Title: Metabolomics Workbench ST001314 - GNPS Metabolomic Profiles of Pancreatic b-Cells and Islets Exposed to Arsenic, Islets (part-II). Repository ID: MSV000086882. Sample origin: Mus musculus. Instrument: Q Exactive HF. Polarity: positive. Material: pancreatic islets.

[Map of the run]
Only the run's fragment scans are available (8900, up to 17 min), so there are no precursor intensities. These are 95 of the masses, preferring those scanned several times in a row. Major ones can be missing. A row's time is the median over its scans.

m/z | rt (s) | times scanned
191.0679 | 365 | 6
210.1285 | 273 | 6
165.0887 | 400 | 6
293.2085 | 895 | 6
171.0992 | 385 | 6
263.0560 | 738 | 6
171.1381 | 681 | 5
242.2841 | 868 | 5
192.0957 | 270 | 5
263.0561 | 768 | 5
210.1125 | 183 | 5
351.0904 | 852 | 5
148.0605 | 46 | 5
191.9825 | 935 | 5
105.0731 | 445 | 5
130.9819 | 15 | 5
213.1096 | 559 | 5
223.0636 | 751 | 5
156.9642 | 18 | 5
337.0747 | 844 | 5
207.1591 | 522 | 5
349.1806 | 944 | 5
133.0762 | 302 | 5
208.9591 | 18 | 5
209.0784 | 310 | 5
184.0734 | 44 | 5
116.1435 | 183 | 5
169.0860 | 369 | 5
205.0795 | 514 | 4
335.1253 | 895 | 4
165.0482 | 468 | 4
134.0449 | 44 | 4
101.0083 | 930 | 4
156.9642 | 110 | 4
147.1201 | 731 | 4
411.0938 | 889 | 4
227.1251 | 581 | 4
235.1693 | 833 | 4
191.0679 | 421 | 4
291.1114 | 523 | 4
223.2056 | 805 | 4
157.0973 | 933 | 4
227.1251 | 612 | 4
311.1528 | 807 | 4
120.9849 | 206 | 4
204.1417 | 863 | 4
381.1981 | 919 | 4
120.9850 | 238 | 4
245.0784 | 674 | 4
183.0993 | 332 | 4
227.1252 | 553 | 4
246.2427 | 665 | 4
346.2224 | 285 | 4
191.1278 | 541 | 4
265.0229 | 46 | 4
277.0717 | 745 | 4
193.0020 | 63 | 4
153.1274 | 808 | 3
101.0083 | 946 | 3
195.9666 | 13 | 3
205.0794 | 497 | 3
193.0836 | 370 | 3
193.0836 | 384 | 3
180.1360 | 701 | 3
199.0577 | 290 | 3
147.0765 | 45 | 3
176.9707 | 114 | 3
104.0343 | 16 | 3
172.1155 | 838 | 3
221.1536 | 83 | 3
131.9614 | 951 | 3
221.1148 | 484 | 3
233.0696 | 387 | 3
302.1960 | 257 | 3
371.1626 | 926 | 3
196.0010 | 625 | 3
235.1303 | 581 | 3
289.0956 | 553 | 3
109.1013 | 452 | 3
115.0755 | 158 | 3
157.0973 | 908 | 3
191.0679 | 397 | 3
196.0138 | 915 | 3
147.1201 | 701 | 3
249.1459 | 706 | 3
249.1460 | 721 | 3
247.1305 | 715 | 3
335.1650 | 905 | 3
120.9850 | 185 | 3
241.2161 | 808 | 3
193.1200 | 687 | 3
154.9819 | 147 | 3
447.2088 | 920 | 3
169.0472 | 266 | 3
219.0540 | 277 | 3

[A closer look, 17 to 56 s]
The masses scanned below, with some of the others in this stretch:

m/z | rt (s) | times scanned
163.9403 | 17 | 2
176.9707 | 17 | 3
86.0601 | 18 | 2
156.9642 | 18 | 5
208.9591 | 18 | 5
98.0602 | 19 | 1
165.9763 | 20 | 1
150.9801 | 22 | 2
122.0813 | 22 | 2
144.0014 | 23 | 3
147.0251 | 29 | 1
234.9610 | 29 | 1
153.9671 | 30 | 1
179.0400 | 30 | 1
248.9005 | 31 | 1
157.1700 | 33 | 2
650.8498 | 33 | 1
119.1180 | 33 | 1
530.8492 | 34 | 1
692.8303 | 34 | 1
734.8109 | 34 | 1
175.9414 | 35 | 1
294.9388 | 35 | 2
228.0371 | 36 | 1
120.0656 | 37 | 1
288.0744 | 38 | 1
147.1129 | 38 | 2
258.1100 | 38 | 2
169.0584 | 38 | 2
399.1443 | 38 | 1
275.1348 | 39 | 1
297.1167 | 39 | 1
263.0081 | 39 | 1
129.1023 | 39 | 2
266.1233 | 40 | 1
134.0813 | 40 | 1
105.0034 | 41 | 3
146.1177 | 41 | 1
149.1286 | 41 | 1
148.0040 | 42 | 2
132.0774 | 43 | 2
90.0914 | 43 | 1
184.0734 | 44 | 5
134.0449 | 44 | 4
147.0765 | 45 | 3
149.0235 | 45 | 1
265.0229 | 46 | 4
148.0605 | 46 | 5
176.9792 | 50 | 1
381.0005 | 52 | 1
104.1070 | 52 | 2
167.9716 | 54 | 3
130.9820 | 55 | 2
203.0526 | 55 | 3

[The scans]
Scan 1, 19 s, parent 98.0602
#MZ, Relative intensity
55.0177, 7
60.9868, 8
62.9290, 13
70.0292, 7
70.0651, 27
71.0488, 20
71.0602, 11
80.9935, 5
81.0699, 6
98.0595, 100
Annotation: Assigned product ions: 71.0488 C4H7O+, 70.0651 C4H8N+, 70.0292 C3H4NO+, 55.0177 C3H3O+. Ion formula C5H8NO+; adduct and structure open.

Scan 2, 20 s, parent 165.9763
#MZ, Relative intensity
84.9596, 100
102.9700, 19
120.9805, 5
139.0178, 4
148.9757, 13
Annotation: Reads as inorganic or metal-containing ion.

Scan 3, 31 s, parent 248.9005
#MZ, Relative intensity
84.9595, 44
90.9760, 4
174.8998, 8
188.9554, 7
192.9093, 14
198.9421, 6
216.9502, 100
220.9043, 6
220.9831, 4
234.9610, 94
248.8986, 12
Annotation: Reads as inorganic or metal-containing ion.

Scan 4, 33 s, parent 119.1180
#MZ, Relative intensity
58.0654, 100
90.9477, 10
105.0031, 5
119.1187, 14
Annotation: Ion C5H15N2O+, likely [M+H]+ of C5H14N2O; structure open.
Possible structures for C5H14N2O [M+H]+ (probability):
- 1-amino-3-(ethylamino)propan-1-ol, CCNCCC(N)O 7%
- 1-[2-(methylamino)ethoxy]ethanamine, CNCCOC(C)N 4%
- 1-amino-3-(dimethylamino)propan-1-ol, CN(C)CCC(N)O 3%
- something else 86%

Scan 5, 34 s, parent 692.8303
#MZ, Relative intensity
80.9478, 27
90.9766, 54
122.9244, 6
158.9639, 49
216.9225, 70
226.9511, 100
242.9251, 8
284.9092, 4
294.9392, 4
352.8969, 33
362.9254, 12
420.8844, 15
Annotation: Reads as inorganic or metal-containing ion.

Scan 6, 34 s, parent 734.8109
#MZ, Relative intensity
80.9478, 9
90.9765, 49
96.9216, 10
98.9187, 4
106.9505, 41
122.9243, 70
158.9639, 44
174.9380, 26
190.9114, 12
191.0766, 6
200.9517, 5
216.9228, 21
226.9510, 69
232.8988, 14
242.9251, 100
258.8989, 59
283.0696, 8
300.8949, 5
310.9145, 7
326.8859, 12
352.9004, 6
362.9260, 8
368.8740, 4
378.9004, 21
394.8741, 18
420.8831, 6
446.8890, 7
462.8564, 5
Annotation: Likely salt cluster ion: C10O10F15Na4K2+.

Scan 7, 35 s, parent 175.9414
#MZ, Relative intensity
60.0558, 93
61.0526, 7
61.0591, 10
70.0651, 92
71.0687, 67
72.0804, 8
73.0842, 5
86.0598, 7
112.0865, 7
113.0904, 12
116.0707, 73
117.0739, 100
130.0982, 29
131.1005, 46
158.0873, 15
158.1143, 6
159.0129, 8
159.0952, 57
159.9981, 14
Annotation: No formula scored well. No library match.

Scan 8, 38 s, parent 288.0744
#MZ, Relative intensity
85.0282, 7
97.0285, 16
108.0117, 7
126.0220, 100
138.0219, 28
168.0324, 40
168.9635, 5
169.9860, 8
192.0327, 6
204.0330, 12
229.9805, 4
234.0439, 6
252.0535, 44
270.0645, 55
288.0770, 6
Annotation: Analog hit: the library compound | O=S(=O)(O)CCNCC(O)C(O)C(O)CO | [M+H]+ | delta +27.9949 | +CO. 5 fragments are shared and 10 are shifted. Ion C8H18NO8S+, neutral C8H17NO8S. The scaffold is a hypothesis.

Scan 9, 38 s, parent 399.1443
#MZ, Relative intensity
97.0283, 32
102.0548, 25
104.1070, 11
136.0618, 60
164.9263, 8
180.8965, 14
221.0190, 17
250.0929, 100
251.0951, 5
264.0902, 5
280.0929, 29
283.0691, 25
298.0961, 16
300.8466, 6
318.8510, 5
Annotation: Peaks explained: 280.0929 C12H14N3O5+, 250.0929 C10H12N5O3+, 221.0190 C9H5N2O5+, 136.0618 C5H6N5+, 102.0548 C4H8NO2+, 97.0283 C5H5O2+. Ion C15H23N6O5S+, likely [M]+ of C15H23N6O5S; structure open.
Possible structures for C15H23N6O5S [M+H]+ (probability):
- S-adenosyl-L-methionine, C[S+](CCC(N)C(=O)O)CC1OC(n2cnc3c(N)ncnc32)C(O)C1O 22%
- something else 78%

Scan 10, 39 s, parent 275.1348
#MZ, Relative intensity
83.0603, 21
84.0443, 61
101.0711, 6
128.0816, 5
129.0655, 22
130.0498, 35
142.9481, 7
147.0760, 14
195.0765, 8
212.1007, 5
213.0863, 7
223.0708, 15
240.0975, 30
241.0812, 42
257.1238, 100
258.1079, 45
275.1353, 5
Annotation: Precursor loses NH3 to 258.1079, H2O to 257.1238, H2O + NH3 to 240.0975. Assigned ions: 258.1079 C10H16N3O5+, 257.1238 C10H17N4O4+, 130.0498 C5H8NO3+, 84.0443 C4H6NO+. Tentatively H-Gln-Gln-OH, NC(=O)CCC(N)C(=O)NC(CCC(N)=O)C(=O)O or a related isomer (C10H18N4O5, [M+H]+). Likely class: Carboxylic acids and derivatives.
Possible structures for C10H18N4O5 [M+H]+ (probability):
- H-Gln-Gln-OH, NC(=O)CCC(N)C(=O)NC(CCC(N)=O)C(=O)O 42%
- something else 58%

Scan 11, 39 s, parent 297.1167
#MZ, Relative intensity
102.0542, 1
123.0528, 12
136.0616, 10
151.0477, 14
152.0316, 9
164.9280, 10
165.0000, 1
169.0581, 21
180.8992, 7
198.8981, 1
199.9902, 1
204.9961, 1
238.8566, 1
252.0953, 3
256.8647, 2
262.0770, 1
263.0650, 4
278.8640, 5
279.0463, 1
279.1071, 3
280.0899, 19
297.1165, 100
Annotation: Elutes with scan 10, and together they fit one molecule, C10H18N4O5, as [M+H]+ there and [M+Na]+ here. That would make the ion C10H18N4NaO5+.
Possible structures for C10H18N4O5 [M+Na]+ (probability):
- H-Gln-Gln-OH, NC(=O)CCC(N)C(=O)NC(CCC(N)=O)C(=O)O 43%
- something else 57%

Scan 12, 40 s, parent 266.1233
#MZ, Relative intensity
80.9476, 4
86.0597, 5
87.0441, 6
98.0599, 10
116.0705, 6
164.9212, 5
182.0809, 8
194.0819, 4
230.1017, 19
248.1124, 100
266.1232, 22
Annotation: Fragments: 248.1124 C10H18NO6+, 230.1017 C10H16NO5+. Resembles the [M+H]+ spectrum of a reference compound (O=CC(NCC(O)CO)C(O)C(O)C(O)CO, m/z 254.1234); the precursor differs by +C. 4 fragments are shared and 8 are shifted. Ion C10H20NO7+, neutral C10H19NO7. The link is tentative.

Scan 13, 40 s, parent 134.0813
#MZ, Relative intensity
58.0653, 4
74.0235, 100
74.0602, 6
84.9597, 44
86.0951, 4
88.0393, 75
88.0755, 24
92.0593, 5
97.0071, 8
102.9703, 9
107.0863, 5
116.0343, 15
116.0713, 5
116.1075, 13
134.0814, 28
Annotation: Peaks explained: 88.0755 C4H10NO+, 88.0393 C3H6NO2+, 74.0235 C2H4NO2+. Ion C5H12NO3+, likely [M+H]+ of C5H11NO3; structure open. Likely class: Carboxylic acids and derivatives.
Possible structures for C5H11NO3 [M+H]+ (probability):
- 2-amino-4-hydroxypentanoic acid, CC(O)CC(N)C(=O)O 21%
- something else 79%

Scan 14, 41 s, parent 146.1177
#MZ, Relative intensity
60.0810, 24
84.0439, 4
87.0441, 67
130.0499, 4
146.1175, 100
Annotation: Assigned product ions: 87.0441 C4H7O2+, 60.0810 C3H10N+. Ion formula C7H16NO2+; adduct and structure open.

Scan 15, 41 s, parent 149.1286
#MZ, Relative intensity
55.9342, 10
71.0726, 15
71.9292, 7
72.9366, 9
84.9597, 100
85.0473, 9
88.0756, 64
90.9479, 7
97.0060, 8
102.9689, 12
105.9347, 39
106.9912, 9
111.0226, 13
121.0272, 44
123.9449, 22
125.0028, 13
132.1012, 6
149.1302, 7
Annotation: Tentative composition C6H17N2O2+. Another ion of the same compound would help confirm this.

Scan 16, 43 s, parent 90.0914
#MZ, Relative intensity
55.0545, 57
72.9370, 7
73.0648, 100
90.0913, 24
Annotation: Assigned product ions: 73.0648 C4H9O+, 55.0545 C4H7+. Ion formula C4H12NO+; adduct and structure open.
Possible structures for C4H11NO [M+H]+ (probability):
- 4-Amino-1-butanol, NCCCCO 12%
- something else 88%

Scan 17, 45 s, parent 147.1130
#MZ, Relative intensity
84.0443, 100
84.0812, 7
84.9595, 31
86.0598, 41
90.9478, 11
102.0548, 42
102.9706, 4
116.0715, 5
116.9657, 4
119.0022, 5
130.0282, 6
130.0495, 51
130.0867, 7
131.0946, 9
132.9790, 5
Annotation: Fragment formulas: 130.0867 C6H12NO2+, 102.0548 C4H8NO2+, 86.0598 C4H8NO+, 84.0812 C5H10N+, 84.0443 C4H6NO+. Ion formula C6H15N2O2+; adduct and structure open.

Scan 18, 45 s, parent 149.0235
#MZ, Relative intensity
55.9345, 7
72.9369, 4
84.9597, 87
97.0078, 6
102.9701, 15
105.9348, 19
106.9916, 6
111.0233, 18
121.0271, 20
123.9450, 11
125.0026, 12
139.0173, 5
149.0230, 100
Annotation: Reads as inorganic or metal-containing ion. This scan alone may not settle the call.

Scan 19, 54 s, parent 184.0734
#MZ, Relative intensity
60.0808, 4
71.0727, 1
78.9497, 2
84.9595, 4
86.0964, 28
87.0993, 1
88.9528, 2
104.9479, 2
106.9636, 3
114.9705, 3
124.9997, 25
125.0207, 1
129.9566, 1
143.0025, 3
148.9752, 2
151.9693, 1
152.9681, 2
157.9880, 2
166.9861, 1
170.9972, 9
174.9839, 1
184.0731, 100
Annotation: Fragment formulas: 124.9997 C2H6O4P+, 86.0964 C5H12N+. Ion formula C5H15NO4P+; adduct and structure open. Likely class: Organonitrogen compounds.

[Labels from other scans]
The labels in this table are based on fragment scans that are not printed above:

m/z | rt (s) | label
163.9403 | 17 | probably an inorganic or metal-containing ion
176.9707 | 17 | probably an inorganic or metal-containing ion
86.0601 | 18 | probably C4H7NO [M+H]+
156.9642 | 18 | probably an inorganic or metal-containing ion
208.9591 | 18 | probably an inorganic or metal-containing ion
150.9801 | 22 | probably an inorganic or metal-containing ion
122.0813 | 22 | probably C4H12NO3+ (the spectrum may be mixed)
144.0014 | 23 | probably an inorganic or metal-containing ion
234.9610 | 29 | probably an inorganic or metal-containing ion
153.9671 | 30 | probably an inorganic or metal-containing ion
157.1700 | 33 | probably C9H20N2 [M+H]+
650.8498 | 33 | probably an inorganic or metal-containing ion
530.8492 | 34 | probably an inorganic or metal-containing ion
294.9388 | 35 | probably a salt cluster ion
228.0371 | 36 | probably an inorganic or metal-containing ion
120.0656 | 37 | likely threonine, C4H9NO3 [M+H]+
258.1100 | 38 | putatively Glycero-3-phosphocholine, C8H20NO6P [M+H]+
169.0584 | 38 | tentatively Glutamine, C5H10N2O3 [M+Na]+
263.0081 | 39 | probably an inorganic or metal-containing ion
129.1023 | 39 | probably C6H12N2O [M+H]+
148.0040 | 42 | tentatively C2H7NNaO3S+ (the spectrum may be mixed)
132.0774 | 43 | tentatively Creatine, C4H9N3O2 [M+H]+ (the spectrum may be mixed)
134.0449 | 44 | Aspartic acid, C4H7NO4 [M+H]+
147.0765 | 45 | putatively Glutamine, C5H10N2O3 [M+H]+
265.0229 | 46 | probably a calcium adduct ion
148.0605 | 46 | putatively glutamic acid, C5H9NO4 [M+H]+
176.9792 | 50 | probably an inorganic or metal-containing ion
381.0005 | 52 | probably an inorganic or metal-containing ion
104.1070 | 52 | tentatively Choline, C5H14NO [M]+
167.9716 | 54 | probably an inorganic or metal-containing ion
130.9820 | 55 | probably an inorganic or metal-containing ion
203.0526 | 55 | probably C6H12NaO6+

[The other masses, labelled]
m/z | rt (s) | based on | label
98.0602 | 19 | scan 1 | C5H8NO+
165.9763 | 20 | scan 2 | probably an inorganic or metal-containing ion
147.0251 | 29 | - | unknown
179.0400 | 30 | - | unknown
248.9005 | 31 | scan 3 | probably an inorganic or metal-containing ion
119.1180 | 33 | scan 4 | probably C5H14N2O [M+H]+
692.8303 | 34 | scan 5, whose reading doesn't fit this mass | unknown
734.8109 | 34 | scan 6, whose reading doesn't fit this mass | unknown
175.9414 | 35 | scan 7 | unknown
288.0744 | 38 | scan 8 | probably C8H17NO8S [M+H]+
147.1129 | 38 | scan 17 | C6H15N2O2+
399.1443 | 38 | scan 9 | probably C15H23N6O5S [M]+
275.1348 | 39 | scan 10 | tentatively H-Gln-Gln-OH or an isomer, C10H18N4O5 [M+H]+
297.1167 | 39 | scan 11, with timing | probably [M+Na]+ of the molecule that gives 275.1348 (tentatively H-Gln-Gln-OH or an isomer)
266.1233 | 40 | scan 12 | probably C10H19NO7 [M+H]+
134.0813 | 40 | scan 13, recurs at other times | probably C5H11NO3 [M+H]+ (perhaps background, or a peak's tail)
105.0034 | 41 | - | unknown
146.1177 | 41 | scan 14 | C7H16NO2+
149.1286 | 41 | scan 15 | tentatively C6H17N2O2+
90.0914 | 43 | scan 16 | C4H12NO+
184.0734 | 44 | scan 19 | C5H15NO4P+
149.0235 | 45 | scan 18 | probably an inorganic or metal-containing ion

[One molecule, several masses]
- At 39 s, 2 masses probably come from one molecule, tentatively H-Gln-Gln-OH or an isomer (C10H18N4O5): 275.1348 [M+H]+ and 297.1167 [M+Na]+.